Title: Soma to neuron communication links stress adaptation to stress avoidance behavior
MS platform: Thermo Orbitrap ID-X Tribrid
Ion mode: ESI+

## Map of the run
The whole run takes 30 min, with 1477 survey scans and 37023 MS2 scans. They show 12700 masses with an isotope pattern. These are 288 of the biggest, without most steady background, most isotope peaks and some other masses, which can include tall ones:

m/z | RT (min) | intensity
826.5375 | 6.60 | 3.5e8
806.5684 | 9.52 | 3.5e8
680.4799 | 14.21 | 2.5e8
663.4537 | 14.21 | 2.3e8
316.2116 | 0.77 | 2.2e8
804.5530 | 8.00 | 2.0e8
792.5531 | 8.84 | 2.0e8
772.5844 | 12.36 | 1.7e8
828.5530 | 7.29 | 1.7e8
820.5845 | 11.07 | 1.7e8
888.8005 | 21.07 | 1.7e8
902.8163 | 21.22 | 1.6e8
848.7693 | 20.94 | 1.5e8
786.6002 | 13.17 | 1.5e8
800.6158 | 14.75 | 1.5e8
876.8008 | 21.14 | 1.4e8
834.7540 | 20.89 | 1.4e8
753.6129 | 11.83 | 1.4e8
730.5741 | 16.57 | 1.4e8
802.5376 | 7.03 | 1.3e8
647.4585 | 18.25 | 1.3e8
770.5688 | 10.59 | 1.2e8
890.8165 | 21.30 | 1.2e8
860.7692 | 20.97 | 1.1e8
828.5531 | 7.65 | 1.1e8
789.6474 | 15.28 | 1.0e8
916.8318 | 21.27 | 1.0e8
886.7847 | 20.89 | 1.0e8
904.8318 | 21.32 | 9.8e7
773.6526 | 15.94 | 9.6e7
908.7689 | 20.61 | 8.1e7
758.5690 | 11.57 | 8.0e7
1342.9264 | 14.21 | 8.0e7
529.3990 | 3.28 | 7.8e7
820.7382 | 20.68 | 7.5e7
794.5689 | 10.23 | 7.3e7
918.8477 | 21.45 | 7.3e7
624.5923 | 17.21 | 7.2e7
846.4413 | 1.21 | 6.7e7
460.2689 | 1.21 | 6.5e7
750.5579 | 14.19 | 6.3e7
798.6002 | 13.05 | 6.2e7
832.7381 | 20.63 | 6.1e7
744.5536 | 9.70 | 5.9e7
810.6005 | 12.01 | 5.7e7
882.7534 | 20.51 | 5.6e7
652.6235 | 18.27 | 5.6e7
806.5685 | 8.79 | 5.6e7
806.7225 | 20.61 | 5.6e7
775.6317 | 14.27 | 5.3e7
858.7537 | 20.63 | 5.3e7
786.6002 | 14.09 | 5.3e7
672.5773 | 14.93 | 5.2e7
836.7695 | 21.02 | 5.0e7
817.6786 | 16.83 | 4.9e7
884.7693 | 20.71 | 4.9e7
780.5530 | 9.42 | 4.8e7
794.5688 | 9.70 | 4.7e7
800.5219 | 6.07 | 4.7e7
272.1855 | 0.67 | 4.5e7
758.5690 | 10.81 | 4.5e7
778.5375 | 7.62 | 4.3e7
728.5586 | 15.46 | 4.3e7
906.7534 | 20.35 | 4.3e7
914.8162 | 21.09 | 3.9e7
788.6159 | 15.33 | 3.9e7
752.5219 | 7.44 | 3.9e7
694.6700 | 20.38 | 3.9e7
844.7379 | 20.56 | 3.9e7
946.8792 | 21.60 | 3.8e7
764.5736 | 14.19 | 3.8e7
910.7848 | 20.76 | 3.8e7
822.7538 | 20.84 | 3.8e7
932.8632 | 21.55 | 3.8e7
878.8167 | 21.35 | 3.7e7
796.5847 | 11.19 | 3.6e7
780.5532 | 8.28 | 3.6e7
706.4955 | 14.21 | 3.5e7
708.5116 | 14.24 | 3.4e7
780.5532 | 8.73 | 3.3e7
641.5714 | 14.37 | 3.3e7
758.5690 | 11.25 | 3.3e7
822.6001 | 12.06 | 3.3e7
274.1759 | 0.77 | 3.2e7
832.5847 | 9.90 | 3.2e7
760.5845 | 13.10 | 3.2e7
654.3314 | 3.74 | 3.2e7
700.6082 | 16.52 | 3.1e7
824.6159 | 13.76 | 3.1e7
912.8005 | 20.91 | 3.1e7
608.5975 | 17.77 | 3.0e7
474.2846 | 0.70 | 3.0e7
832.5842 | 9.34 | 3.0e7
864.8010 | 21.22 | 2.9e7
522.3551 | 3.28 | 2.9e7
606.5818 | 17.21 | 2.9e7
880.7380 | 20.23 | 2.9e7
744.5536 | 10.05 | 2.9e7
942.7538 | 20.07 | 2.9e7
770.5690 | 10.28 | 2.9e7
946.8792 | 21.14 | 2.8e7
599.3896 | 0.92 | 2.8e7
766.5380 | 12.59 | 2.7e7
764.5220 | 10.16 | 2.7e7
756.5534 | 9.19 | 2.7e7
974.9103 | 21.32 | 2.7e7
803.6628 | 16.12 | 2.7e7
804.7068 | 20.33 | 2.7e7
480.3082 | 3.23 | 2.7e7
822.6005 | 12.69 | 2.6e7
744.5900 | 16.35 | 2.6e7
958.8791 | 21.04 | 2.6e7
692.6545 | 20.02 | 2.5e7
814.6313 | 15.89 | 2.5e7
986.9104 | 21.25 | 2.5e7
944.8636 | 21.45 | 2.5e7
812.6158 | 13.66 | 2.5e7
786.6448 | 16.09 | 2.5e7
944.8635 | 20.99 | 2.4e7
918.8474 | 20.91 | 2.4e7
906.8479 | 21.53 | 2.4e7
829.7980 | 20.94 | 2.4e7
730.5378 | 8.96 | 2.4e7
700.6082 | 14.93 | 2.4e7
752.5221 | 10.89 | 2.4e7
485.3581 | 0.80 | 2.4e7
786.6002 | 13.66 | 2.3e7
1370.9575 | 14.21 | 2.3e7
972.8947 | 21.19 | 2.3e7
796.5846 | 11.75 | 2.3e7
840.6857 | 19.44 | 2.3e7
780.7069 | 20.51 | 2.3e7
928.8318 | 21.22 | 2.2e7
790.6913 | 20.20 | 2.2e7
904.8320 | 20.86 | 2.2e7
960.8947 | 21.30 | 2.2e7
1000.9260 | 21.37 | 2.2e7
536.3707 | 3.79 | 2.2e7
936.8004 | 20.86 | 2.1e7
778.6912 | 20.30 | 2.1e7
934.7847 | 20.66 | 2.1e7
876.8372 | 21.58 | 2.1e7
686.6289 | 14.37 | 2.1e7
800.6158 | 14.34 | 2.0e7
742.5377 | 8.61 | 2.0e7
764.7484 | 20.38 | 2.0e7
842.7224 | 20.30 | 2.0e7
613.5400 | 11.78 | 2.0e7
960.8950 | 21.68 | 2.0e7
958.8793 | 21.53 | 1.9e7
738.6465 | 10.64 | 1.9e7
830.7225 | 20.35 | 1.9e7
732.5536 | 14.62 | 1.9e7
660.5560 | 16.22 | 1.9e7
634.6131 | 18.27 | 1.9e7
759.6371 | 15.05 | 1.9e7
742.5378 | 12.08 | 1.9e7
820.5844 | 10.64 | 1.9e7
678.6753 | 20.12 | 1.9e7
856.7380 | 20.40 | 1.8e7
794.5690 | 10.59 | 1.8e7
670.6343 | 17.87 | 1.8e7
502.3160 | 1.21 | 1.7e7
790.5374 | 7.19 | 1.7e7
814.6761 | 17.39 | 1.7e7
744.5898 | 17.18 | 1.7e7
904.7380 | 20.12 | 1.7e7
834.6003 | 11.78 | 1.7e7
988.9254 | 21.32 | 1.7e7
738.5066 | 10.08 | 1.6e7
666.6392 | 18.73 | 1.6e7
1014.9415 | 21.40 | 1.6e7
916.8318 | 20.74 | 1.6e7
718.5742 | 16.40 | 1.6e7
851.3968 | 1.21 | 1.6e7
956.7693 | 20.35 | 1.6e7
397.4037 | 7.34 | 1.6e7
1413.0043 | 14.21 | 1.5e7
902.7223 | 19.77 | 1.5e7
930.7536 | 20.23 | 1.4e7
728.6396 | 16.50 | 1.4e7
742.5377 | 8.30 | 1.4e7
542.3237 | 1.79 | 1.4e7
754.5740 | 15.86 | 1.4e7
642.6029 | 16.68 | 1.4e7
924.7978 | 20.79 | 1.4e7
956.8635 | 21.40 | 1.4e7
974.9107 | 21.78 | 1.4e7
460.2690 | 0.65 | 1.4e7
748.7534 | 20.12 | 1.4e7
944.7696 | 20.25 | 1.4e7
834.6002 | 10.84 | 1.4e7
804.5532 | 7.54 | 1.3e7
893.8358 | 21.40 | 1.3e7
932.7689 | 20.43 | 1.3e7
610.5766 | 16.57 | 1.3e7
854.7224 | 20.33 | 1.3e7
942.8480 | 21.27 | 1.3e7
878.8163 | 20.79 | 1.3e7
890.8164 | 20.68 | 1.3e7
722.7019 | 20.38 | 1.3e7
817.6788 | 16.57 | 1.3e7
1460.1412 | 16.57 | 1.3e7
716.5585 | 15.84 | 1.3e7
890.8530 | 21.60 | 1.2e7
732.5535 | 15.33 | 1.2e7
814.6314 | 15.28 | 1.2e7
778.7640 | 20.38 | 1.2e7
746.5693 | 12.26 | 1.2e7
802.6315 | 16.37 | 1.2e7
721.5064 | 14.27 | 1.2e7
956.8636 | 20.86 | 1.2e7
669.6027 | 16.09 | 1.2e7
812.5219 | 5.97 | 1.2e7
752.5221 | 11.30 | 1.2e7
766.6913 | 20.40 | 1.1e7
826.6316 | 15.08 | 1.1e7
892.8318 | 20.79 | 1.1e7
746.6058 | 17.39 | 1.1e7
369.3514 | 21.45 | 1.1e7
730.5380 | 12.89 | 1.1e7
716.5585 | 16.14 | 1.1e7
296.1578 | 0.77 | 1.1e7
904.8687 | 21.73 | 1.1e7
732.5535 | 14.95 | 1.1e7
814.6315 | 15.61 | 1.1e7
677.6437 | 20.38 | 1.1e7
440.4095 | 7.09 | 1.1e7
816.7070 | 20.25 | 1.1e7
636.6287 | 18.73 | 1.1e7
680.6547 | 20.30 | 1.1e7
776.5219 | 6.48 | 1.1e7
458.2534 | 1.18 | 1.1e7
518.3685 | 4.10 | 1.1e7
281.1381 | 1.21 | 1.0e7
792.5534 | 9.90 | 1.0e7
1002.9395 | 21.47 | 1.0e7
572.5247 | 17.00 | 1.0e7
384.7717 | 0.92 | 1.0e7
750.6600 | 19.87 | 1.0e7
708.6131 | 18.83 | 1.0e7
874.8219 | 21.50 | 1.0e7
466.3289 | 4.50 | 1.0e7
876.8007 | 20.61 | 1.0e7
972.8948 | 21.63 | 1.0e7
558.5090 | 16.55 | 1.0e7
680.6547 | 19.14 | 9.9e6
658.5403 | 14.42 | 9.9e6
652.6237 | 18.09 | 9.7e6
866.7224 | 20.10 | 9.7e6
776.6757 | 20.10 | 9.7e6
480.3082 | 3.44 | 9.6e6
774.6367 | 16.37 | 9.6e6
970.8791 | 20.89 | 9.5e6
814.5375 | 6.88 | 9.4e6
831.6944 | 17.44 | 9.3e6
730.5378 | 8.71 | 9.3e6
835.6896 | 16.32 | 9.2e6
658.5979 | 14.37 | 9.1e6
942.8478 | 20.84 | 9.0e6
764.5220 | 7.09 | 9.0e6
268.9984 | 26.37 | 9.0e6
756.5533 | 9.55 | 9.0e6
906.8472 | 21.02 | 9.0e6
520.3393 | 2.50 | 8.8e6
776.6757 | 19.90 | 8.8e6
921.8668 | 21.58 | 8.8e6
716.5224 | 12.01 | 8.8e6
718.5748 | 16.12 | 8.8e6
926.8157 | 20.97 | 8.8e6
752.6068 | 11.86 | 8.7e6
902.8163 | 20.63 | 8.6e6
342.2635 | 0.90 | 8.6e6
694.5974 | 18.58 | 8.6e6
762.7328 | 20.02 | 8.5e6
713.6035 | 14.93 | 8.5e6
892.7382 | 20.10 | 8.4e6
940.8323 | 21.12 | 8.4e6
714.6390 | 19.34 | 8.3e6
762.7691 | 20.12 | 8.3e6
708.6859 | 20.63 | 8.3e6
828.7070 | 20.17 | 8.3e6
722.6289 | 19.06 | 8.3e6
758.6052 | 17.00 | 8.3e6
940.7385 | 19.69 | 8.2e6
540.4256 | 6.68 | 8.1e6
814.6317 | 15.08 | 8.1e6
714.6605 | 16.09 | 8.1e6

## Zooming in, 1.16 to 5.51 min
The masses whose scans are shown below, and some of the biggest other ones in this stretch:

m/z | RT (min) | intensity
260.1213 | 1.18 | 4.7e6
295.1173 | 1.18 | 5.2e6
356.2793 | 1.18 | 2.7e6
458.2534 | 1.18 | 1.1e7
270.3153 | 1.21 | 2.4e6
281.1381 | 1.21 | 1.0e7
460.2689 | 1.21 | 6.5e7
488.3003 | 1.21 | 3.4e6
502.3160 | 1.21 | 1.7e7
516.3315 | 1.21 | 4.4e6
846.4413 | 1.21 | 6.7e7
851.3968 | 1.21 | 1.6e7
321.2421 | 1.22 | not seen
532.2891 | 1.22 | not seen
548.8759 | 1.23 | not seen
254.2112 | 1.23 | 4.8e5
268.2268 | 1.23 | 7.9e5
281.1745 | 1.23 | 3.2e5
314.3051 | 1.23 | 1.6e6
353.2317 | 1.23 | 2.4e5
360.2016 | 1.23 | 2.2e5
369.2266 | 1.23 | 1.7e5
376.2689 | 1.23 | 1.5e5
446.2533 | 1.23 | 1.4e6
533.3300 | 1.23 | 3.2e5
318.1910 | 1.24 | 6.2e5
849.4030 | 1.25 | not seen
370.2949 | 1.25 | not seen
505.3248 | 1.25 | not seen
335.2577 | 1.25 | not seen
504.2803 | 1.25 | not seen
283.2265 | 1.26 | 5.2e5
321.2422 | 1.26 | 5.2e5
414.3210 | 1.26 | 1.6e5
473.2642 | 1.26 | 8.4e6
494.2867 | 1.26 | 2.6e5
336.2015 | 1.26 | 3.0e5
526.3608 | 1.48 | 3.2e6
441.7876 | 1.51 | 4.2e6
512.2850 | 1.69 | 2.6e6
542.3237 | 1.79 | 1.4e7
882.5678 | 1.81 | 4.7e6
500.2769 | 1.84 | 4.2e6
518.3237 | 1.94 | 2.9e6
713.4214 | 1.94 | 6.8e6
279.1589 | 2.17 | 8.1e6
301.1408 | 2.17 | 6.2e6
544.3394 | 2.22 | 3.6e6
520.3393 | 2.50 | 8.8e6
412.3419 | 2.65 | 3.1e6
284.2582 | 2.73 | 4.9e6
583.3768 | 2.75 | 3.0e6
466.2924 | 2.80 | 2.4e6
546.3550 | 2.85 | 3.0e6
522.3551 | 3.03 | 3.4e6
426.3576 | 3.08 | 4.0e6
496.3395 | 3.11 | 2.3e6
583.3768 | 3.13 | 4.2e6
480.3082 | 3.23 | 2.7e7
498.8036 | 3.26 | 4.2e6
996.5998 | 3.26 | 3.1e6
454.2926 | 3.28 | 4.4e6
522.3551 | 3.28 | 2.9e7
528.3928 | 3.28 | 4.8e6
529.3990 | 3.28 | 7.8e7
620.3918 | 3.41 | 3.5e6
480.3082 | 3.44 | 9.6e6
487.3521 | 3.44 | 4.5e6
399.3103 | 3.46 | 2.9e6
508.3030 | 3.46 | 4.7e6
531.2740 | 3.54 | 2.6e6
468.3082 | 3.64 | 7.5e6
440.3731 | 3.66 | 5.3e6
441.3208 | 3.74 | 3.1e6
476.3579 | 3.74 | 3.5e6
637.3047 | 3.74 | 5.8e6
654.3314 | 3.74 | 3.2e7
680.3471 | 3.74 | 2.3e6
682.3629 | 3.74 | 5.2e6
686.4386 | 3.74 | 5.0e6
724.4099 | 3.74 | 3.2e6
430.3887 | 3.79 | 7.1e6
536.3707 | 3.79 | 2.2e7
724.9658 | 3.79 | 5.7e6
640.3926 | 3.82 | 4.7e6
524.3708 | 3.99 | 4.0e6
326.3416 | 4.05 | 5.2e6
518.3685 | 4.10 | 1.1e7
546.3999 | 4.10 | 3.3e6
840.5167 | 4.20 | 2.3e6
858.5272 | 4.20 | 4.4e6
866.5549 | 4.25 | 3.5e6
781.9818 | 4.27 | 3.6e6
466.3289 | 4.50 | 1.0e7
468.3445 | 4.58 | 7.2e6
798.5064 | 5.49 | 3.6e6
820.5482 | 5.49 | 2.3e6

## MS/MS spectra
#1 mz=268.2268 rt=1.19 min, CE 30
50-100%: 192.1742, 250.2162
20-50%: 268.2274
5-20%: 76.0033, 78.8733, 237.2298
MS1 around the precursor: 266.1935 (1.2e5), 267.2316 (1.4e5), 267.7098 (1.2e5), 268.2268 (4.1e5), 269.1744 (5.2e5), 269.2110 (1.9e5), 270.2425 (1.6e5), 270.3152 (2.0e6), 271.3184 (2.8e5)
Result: The ion is C16H30NO2+.
Assigned peaks:
  192.1742: C13H22N+
  250.2162: C16H28NO+
  268.2274: C16H30NO2+ precursor

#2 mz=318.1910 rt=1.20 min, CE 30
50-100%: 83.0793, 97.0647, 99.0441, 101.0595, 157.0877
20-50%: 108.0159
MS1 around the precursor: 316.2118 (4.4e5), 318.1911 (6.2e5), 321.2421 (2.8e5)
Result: Best ion formula, uncertain: C15H28NO6+. A better scan would help confirm this.
Assigned peaks:
  97.0647: C6H9O+
  99.0441: C5H7O2+
  101.0595: C5H9O2+
  157.0877: C11H11N+•

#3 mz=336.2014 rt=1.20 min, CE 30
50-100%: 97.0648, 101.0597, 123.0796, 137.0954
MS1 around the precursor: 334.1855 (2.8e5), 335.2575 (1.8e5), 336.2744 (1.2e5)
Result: Best ion formula, uncertain: C15H30NO7+.
Assigned peaks:
  97.0648: C6H9O+
  101.0597: C5H9O2+
  123.0796: C8H11O+
  137.0954: C9H13O+

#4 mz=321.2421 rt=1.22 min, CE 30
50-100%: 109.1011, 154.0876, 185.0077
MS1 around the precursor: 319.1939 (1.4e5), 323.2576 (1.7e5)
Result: The ion is C20H33O3+. A better scan would help confirm this.

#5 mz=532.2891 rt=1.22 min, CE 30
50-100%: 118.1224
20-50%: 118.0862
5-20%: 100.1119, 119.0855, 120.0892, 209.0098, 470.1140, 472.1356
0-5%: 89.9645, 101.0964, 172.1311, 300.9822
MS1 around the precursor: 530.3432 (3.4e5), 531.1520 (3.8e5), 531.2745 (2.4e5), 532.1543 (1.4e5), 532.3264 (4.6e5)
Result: Small ions: 119.0855 C9H11+, 118.1224 C6H16NO+, 118.0862 C5H12NO2+, 100.1119 C6H14N+.

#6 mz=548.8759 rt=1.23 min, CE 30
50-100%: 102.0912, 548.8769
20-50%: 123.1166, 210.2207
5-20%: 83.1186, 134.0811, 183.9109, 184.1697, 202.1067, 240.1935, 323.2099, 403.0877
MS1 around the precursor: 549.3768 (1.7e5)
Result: Small ions: 134.0811 C5H12NO3+, 123.1166 C9H15+, 102.0912 C5H12NO+.

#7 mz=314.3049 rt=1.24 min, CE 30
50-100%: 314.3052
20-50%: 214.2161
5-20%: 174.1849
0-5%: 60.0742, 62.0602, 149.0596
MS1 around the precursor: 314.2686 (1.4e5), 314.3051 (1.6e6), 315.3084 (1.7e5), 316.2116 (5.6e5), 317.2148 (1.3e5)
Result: Likely formula C19H39NO2 ([M+H]+, ion C19H40NO2+).
Assigned peaks:
  62.0602: C2H8NO+
  174.1849: C10H24NO+
  214.2161: C13H28NO+
  314.3052: C19H40NO2+ precursor

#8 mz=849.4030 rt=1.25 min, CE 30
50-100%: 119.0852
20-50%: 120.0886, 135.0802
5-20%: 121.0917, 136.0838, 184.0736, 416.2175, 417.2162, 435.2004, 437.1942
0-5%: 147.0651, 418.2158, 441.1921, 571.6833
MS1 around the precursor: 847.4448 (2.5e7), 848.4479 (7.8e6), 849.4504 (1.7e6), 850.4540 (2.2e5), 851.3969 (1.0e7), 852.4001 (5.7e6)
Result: Small ions: 135.0802 C9H11O+, 119.0852 C9H11+.

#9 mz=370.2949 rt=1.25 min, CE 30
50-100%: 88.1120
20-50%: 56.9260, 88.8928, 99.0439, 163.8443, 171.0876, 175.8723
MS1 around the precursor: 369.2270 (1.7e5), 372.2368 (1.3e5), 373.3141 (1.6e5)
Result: Best ion formula, uncertain: C21H40NO4+.

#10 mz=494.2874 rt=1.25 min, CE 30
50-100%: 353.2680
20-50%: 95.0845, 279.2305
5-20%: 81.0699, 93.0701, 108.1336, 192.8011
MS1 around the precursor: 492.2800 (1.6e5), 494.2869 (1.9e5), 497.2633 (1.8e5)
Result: Best ion formula, uncertain: C23H45NO8P+. Likely class: Glycerophospholipids.
Assigned peaks:
  81.0699: C6H9+
  93.0701: C7H9+
  95.0845: C7H11+
  279.2305: C18H31O2+
  353.2680: C21H37O4+

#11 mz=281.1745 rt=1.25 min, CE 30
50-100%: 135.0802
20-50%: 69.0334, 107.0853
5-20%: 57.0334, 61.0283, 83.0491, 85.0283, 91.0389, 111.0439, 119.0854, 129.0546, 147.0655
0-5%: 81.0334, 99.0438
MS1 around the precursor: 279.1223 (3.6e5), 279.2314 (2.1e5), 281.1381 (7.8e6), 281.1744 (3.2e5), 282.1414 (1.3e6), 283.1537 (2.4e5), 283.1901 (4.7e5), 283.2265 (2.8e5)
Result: Best ion formula, uncertain: C16H25O4+. The spectrum may be mixed.
Assigned peaks:
  57.0334: C3H5O+
  61.0283: C2H5O2+
  69.0334: C4H5O+
  83.0491: C5H7O+
  85.0283: C4H5O2+
  91.0389: C3H7O3+
  107.0853: C8H11+
  111.0439: C6H7O2+
  119.0854: C9H11+
  129.0546: C6H9O3+
  135.0802: C9H11O+
  147.0655: C6H11O4+

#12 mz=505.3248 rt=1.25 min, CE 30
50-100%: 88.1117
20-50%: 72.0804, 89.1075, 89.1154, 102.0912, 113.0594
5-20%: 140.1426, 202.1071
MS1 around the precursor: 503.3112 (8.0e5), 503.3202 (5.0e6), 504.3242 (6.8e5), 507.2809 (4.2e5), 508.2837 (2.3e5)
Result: Small ions: 140.1426 C9H18N+, 113.0594 C6H9O2+, 102.0912 C5H12NO+, 89.1075 C4H13N2+, 88.1117 C5H14N+, 72.0804 C4H10N+.

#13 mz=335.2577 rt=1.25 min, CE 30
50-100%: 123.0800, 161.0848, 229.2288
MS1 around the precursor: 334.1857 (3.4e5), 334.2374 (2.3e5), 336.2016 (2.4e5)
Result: Best ion formula, uncertain: C21H35O3+. Another ion of the same compound would help confirm this.

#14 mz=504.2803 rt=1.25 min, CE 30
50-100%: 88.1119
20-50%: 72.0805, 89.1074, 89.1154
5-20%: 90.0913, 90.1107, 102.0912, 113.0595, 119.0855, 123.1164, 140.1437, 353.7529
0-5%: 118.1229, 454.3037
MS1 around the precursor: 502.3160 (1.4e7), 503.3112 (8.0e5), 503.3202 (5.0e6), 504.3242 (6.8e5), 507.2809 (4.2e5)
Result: Small ions: 123.1164 C9H15+, 119.0855 C9H11+, 113.0595 C6H9O2+, 102.0912 C5H12NO+, 90.0913 C4H12NO+, 89.1074 C4H13N2+, 88.1119 C5H14N+, 72.0805 C4H10N+.

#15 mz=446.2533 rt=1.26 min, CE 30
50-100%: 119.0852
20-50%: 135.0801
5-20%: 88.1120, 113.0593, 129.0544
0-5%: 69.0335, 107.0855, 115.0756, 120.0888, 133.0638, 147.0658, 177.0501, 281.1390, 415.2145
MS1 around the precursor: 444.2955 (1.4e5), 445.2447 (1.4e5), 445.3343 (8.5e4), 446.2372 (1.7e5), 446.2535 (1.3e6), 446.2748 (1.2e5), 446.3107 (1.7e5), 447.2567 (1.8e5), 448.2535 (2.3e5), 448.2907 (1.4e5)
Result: Likely formula C25H32O6 ([M+NH4]+, ion C25H36NO6+).
Ranked candidates for C25H32O6 [M+NH4]+:
  0.13 Cc1ccc(C2OC(C(O)CO)C3OC(c4ccc(C)c(C)c4)OC(C)C3O2)cc1C
  0.09 Cc1ccc(C2OC3COC(c4ccc(C(C)C)cc4)OC3C(C(O)CO)O2)cc1C
  0.05 Cc1ccc(C2OCC3OC(c4ccc(C(C)C)cc4)OC(C(O)CO)C3O2)cc1C
  0.73 something else
Assigned peaks:
  69.0335: C4H5O+
  113.0593: C6H9O2+
  119.0852: C9H11+
  129.0544: C6H9O3+
  135.0801: C9H11O+
  147.0658: C6H11O4+

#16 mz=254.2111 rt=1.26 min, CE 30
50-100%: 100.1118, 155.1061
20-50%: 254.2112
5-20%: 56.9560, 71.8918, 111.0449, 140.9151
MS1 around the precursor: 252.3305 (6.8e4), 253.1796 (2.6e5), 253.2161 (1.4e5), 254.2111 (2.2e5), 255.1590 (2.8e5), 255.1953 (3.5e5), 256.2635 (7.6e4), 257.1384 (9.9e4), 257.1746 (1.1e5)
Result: The ion is C15H28NO2+.
Assigned peaks:
  100.1118: C6H14N+
  155.1061: C9H15O2+
  254.2112: C15H28NO2+ precursor

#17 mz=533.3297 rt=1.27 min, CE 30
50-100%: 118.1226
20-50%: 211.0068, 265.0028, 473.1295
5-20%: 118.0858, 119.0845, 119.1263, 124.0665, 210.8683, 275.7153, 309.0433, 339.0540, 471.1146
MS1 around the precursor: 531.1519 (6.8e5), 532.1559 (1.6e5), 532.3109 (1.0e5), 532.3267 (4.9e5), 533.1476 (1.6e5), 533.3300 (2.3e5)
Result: Small ions: 118.1226 C6H16NO+, 118.0858 C5H12NO2+.

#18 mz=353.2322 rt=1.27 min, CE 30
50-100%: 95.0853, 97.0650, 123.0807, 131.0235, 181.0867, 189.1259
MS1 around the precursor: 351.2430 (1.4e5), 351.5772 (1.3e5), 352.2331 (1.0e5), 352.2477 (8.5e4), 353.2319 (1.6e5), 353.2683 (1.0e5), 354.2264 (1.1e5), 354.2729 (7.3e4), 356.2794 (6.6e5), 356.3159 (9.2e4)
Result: Best ion formula, uncertain: C20H33O5+. The call may need more than this one scan.
Assigned peaks:
  95.0853: C7H11+
  97.0650: C6H9O+
  123.0807: C8H11O+

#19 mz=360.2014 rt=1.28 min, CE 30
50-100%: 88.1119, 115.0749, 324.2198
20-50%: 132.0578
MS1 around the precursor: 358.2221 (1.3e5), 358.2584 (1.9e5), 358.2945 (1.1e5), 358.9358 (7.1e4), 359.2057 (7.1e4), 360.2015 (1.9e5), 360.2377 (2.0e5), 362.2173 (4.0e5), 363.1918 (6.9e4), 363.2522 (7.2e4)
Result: Best ion formula, uncertain: C17H30NO7+. A better scan would help confirm this. The spectrum may be mixed.
Assigned peaks:
  88.1119: C5H14N+
  115.0749: C6H11O2+

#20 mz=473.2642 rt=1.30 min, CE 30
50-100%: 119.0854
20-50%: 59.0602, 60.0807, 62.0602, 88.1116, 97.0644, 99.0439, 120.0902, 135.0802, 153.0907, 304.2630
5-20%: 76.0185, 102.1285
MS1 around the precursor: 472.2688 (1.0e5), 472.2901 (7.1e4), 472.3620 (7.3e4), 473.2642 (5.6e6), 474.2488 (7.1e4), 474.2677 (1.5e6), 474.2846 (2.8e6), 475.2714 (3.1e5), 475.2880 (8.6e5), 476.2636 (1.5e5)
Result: Best ion formula, uncertain: C26H37N2O6+. Another ion of the same compound would help confirm this.
Assigned peaks:
  59.0602: C2H7N2+
  60.0807: C3H10N+
  62.0602: C2H8NO+
  88.1116: C5H14N+
  97.0644: C6H9O+
  99.0439: C5H7O2+
  102.1285: C6H16N+
  119.0854: C9H11+
  135.0802: C9H11O+
  153.0907: C9H13O2+
  304.2630: C20H34NO+

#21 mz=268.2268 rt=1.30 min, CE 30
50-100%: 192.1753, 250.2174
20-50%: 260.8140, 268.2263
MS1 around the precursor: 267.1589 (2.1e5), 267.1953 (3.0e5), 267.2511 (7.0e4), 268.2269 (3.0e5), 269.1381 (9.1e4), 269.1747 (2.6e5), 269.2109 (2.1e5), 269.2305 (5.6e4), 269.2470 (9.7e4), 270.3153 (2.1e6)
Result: The ion is C16H30NO2+. A better scan would help confirm this.

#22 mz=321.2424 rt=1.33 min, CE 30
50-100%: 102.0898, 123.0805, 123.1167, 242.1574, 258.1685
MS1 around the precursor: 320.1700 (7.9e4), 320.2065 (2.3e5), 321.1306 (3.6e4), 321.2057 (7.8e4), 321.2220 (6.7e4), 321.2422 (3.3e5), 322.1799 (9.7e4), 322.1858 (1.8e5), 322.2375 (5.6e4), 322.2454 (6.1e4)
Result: Best ion formula, uncertain: C20H33O3+.

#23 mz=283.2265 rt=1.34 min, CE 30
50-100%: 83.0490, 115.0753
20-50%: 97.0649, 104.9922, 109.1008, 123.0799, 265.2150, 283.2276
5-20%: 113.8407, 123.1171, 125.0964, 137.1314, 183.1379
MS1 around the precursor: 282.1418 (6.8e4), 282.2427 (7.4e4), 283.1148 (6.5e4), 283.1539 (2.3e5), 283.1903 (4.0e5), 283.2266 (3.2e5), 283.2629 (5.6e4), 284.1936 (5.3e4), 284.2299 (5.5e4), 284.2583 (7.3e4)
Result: Best ion formula, uncertain: C17H31O3+. The spectrum may be mixed.
Assigned peaks:
  83.0490: C5H7O+
  97.0649: C6H9O+
  109.1008: C8H13+
  115.0753: C6H11O2+
  123.0799: C8H11O+
  123.1171: C9H15+
  125.0964: C8H13O+
  137.1314: C10H17+
  183.1379: C11H19O2+
  265.2150: C17H29O2+
  283.2276: C17H31O3+ precursor

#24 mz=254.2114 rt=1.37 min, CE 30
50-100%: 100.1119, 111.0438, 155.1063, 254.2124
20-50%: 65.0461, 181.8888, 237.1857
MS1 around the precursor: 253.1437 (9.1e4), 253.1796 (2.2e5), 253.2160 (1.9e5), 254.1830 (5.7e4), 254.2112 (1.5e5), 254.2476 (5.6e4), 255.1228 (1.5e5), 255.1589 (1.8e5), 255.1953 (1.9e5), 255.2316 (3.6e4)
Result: The ion is C15H28NO2+.
Assigned peaks:
  100.1119: C6H14N+
  111.0438: C6H7O2+
  155.1063: C9H15O2+
  254.2124: C15H28NO2+ precursor

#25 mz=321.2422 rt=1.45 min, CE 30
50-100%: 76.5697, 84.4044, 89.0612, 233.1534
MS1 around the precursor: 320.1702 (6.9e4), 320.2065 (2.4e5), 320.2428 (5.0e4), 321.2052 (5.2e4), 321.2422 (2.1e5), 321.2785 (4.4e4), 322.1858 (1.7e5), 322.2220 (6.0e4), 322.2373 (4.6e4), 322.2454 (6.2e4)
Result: The ion is C20H33O3+. A better scan would help confirm this. Some main peaks are unassigned, so the spectrum may be mixed.

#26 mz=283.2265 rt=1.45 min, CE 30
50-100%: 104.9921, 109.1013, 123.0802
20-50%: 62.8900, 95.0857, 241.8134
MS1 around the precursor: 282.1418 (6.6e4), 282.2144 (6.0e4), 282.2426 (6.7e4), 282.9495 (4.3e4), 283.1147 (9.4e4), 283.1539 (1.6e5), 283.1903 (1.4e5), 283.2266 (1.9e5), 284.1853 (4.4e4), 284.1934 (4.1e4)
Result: Best ion formula, uncertain: C17H31O3+. A better scan would help confirm this. Some main peaks are unassigned, so the spectrum may be mixed. The spectrum may be mixed.

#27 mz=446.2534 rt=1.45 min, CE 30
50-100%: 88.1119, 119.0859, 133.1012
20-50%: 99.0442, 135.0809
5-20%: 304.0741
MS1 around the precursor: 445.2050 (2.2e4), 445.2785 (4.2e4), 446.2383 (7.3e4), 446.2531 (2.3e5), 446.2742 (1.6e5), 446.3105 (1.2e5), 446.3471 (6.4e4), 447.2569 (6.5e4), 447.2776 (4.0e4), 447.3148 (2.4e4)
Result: The ion is C25H36NO6+. A better scan would help confirm this. The spectrum may be mixed.
Assigned peaks:
  99.0442: C5H7O2+
  119.0859: C9H11+
  133.1012: C10H13+
  135.0809: C9H11O+

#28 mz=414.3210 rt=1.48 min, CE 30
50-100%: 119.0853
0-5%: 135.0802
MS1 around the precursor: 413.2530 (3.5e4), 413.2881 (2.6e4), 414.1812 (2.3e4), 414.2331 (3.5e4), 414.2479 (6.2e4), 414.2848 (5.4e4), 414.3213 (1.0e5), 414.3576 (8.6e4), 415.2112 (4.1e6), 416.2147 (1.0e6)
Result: Best ion formula, uncertain: C23H44NO5+. The spectrum may be mixed.
Assigned peaks:
  119.0853: C9H11+

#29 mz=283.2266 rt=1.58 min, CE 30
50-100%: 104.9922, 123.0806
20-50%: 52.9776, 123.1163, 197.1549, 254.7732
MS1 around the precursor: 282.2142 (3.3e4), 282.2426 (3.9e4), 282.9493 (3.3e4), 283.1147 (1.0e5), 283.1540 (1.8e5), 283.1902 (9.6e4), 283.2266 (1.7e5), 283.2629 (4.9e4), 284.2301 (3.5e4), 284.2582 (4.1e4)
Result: Best ion formula, uncertain: C17H31O3+. A better scan would help confirm this. Some main peaks are unassigned, so the spectrum may be mixed. The spectrum may be mixed.

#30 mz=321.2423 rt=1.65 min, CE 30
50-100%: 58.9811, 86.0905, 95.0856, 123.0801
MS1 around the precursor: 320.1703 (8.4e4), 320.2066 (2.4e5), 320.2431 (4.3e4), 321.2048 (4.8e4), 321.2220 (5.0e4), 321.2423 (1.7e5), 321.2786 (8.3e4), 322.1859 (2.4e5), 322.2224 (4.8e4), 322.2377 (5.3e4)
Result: The ion is C20H33O3+.
Ranked candidates for C20H32O3 [M+H]+:
  0.18 C=C1CCC(O)C2(C)CC=C3C(C)(CCC3(O)C(C)C)CC12O
  0.82 something else
Assigned peaks:
  95.0856: C7H11+
  123.0801: C8H11O+

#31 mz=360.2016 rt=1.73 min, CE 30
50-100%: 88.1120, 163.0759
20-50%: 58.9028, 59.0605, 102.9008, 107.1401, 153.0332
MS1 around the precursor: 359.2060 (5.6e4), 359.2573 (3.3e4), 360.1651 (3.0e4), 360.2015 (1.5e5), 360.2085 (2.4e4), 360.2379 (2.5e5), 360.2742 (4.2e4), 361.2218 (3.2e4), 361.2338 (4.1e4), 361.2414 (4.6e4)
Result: Best ion formula, uncertain: C17H30NO7+. A better scan would help confirm this. The spectrum may be mixed.
Assigned peaks:
  88.1120: C5H14N+
  163.0759: C10H11O2+

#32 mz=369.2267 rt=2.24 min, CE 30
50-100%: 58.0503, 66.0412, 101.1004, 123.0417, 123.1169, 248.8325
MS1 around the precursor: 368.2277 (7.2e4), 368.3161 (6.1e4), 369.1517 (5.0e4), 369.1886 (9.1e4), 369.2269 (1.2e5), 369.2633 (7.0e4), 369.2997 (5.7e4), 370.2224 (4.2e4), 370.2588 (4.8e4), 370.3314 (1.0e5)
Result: Best ion formula, uncertain: C20H33O6+. Another ion of the same compound would help confirm this. Some main peaks are unassigned, so the spectrum may be mixed. The spectrum may be mixed.

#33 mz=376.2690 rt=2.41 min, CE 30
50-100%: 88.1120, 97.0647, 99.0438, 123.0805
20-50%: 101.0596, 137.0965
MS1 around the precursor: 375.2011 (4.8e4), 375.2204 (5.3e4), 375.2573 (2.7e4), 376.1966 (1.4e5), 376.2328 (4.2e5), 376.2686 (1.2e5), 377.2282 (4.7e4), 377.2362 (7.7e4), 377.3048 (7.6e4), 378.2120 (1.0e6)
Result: Best ion formula, uncertain: C19H38NO6+. The spectrum may be mixed.
Assigned peaks:
  88.1120: C5H14N+
  97.0647: C6H9O+
  99.0438: C5H7O2+
  101.0596: C5H9O2+
  123.0805: C8H11O+
  137.0965: C9H13O+

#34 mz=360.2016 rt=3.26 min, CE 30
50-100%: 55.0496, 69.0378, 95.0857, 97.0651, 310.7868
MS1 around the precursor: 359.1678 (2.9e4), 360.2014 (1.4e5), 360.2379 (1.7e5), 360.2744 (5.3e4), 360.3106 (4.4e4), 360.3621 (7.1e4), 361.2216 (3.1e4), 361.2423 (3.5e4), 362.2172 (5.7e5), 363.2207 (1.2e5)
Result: The ion is C17H30NO7+. Another ion of the same compound would help confirm this. The spectrum may be mixed.

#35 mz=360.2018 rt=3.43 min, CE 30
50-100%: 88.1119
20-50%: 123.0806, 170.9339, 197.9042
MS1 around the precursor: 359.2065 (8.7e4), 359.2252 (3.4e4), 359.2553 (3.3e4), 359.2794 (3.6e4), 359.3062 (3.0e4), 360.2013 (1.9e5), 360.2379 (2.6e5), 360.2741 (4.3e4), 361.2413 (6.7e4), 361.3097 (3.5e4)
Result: Best ion formula, uncertain: C17H30NO7+. Another ion of the same compound would help confirm this. The spectrum may be mixed.
Assigned peaks:
  88.1119: C5H14N+
  123.0806: C8H11O+

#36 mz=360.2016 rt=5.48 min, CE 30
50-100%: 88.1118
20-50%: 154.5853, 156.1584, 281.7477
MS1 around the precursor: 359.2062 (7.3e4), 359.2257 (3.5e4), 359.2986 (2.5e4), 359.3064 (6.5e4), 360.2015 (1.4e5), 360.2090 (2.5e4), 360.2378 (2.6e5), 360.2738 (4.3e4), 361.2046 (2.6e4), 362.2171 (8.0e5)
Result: Best ion formula, uncertain: C17H30NO7+. Another ion of the same compound would help confirm this. Some main peaks are unassigned, so the spectrum may be mixed. The spectrum may be mixed.

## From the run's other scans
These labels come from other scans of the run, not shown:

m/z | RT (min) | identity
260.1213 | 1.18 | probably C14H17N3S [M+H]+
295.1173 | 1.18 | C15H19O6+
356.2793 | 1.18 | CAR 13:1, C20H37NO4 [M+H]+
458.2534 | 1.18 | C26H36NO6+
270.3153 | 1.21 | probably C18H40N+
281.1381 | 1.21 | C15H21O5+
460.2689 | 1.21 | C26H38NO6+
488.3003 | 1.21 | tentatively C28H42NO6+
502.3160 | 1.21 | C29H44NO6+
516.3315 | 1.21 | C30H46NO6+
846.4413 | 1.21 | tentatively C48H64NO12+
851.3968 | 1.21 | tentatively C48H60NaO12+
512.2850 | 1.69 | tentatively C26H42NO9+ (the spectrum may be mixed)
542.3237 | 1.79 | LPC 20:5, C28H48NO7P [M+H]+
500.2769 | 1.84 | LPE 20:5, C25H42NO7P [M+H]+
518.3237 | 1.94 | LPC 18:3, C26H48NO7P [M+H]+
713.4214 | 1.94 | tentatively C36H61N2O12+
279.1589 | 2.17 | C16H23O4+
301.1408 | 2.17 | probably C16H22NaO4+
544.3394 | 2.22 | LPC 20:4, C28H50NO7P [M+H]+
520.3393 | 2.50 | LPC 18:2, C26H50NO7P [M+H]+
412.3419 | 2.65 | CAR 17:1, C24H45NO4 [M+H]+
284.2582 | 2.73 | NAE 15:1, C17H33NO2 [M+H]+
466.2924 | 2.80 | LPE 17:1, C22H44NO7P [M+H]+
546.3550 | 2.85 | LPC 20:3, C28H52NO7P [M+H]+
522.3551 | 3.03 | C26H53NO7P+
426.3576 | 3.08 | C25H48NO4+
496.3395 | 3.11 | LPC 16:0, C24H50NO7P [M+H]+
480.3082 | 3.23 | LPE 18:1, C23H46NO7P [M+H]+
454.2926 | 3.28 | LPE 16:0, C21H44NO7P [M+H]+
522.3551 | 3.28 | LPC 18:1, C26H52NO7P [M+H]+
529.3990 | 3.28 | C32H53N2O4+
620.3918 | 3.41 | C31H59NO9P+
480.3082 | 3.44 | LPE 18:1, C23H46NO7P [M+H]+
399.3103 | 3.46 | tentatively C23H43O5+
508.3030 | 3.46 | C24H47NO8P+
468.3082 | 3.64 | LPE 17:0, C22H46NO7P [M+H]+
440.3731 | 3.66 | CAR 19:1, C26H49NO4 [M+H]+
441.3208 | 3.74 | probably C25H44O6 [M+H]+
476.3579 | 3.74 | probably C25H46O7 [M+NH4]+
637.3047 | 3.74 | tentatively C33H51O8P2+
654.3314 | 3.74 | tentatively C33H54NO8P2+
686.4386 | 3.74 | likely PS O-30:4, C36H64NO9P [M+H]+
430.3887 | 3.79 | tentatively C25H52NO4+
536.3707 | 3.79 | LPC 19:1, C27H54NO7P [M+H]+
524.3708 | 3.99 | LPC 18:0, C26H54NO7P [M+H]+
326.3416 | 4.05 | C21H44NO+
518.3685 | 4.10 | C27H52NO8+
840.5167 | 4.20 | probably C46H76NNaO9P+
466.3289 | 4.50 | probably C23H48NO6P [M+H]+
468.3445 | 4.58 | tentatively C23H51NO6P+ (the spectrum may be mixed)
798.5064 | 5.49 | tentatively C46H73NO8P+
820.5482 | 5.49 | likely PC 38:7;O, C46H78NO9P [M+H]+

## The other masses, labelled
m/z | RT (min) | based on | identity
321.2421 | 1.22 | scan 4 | probably C20H33O3+ (not in the survey scan, so doubtful)
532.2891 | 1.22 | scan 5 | unlabelled
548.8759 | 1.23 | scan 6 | unlabelled
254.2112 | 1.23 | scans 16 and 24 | C15H28NO2+
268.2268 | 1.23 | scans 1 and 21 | C16H30NO2+
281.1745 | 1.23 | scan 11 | tentatively C16H25O4+ (the spectrum may be mixed)
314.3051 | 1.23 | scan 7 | probably C19H39NO2 [M+H]+
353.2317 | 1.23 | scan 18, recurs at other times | tentatively C20H33O5+ (perhaps background, or a peak's tail)
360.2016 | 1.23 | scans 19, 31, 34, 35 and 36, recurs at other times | tentatively C17H30NO7+ (the spectrum may be mixed) (perhaps background, or a peak's tail)
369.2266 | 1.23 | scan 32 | tentatively C20H33O6+ (the spectrum may be mixed)
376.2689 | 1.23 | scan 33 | tentatively C19H38NO6+ (the spectrum may be mixed)
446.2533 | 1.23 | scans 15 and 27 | probably C25H32O6 [M+NH4]+
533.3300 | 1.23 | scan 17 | unlabelled
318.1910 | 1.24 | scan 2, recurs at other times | tentatively C15H28NO6+ (perhaps background, or a peak's tail)
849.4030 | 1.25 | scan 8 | unlabelled
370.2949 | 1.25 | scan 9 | tentatively C21H40NO4+ (not in the survey scan, so doubtful)
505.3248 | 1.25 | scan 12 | unlabelled
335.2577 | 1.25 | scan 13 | tentatively C21H35O3+ (not in the survey scan, so doubtful)
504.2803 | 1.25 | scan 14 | unlabelled
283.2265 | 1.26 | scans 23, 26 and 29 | tentatively C17H31O3+ (the spectrum may be mixed)
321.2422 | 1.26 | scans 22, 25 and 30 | tentatively C20H33O3+
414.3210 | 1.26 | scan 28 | tentatively C23H44NO5+ (the spectrum may be mixed)
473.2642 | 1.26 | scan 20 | tentatively C26H37N2O6+
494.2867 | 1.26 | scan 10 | tentatively C23H45NO8P+
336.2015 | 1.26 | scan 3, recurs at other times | tentatively C15H30NO7+ (perhaps background, or a peak's tail)
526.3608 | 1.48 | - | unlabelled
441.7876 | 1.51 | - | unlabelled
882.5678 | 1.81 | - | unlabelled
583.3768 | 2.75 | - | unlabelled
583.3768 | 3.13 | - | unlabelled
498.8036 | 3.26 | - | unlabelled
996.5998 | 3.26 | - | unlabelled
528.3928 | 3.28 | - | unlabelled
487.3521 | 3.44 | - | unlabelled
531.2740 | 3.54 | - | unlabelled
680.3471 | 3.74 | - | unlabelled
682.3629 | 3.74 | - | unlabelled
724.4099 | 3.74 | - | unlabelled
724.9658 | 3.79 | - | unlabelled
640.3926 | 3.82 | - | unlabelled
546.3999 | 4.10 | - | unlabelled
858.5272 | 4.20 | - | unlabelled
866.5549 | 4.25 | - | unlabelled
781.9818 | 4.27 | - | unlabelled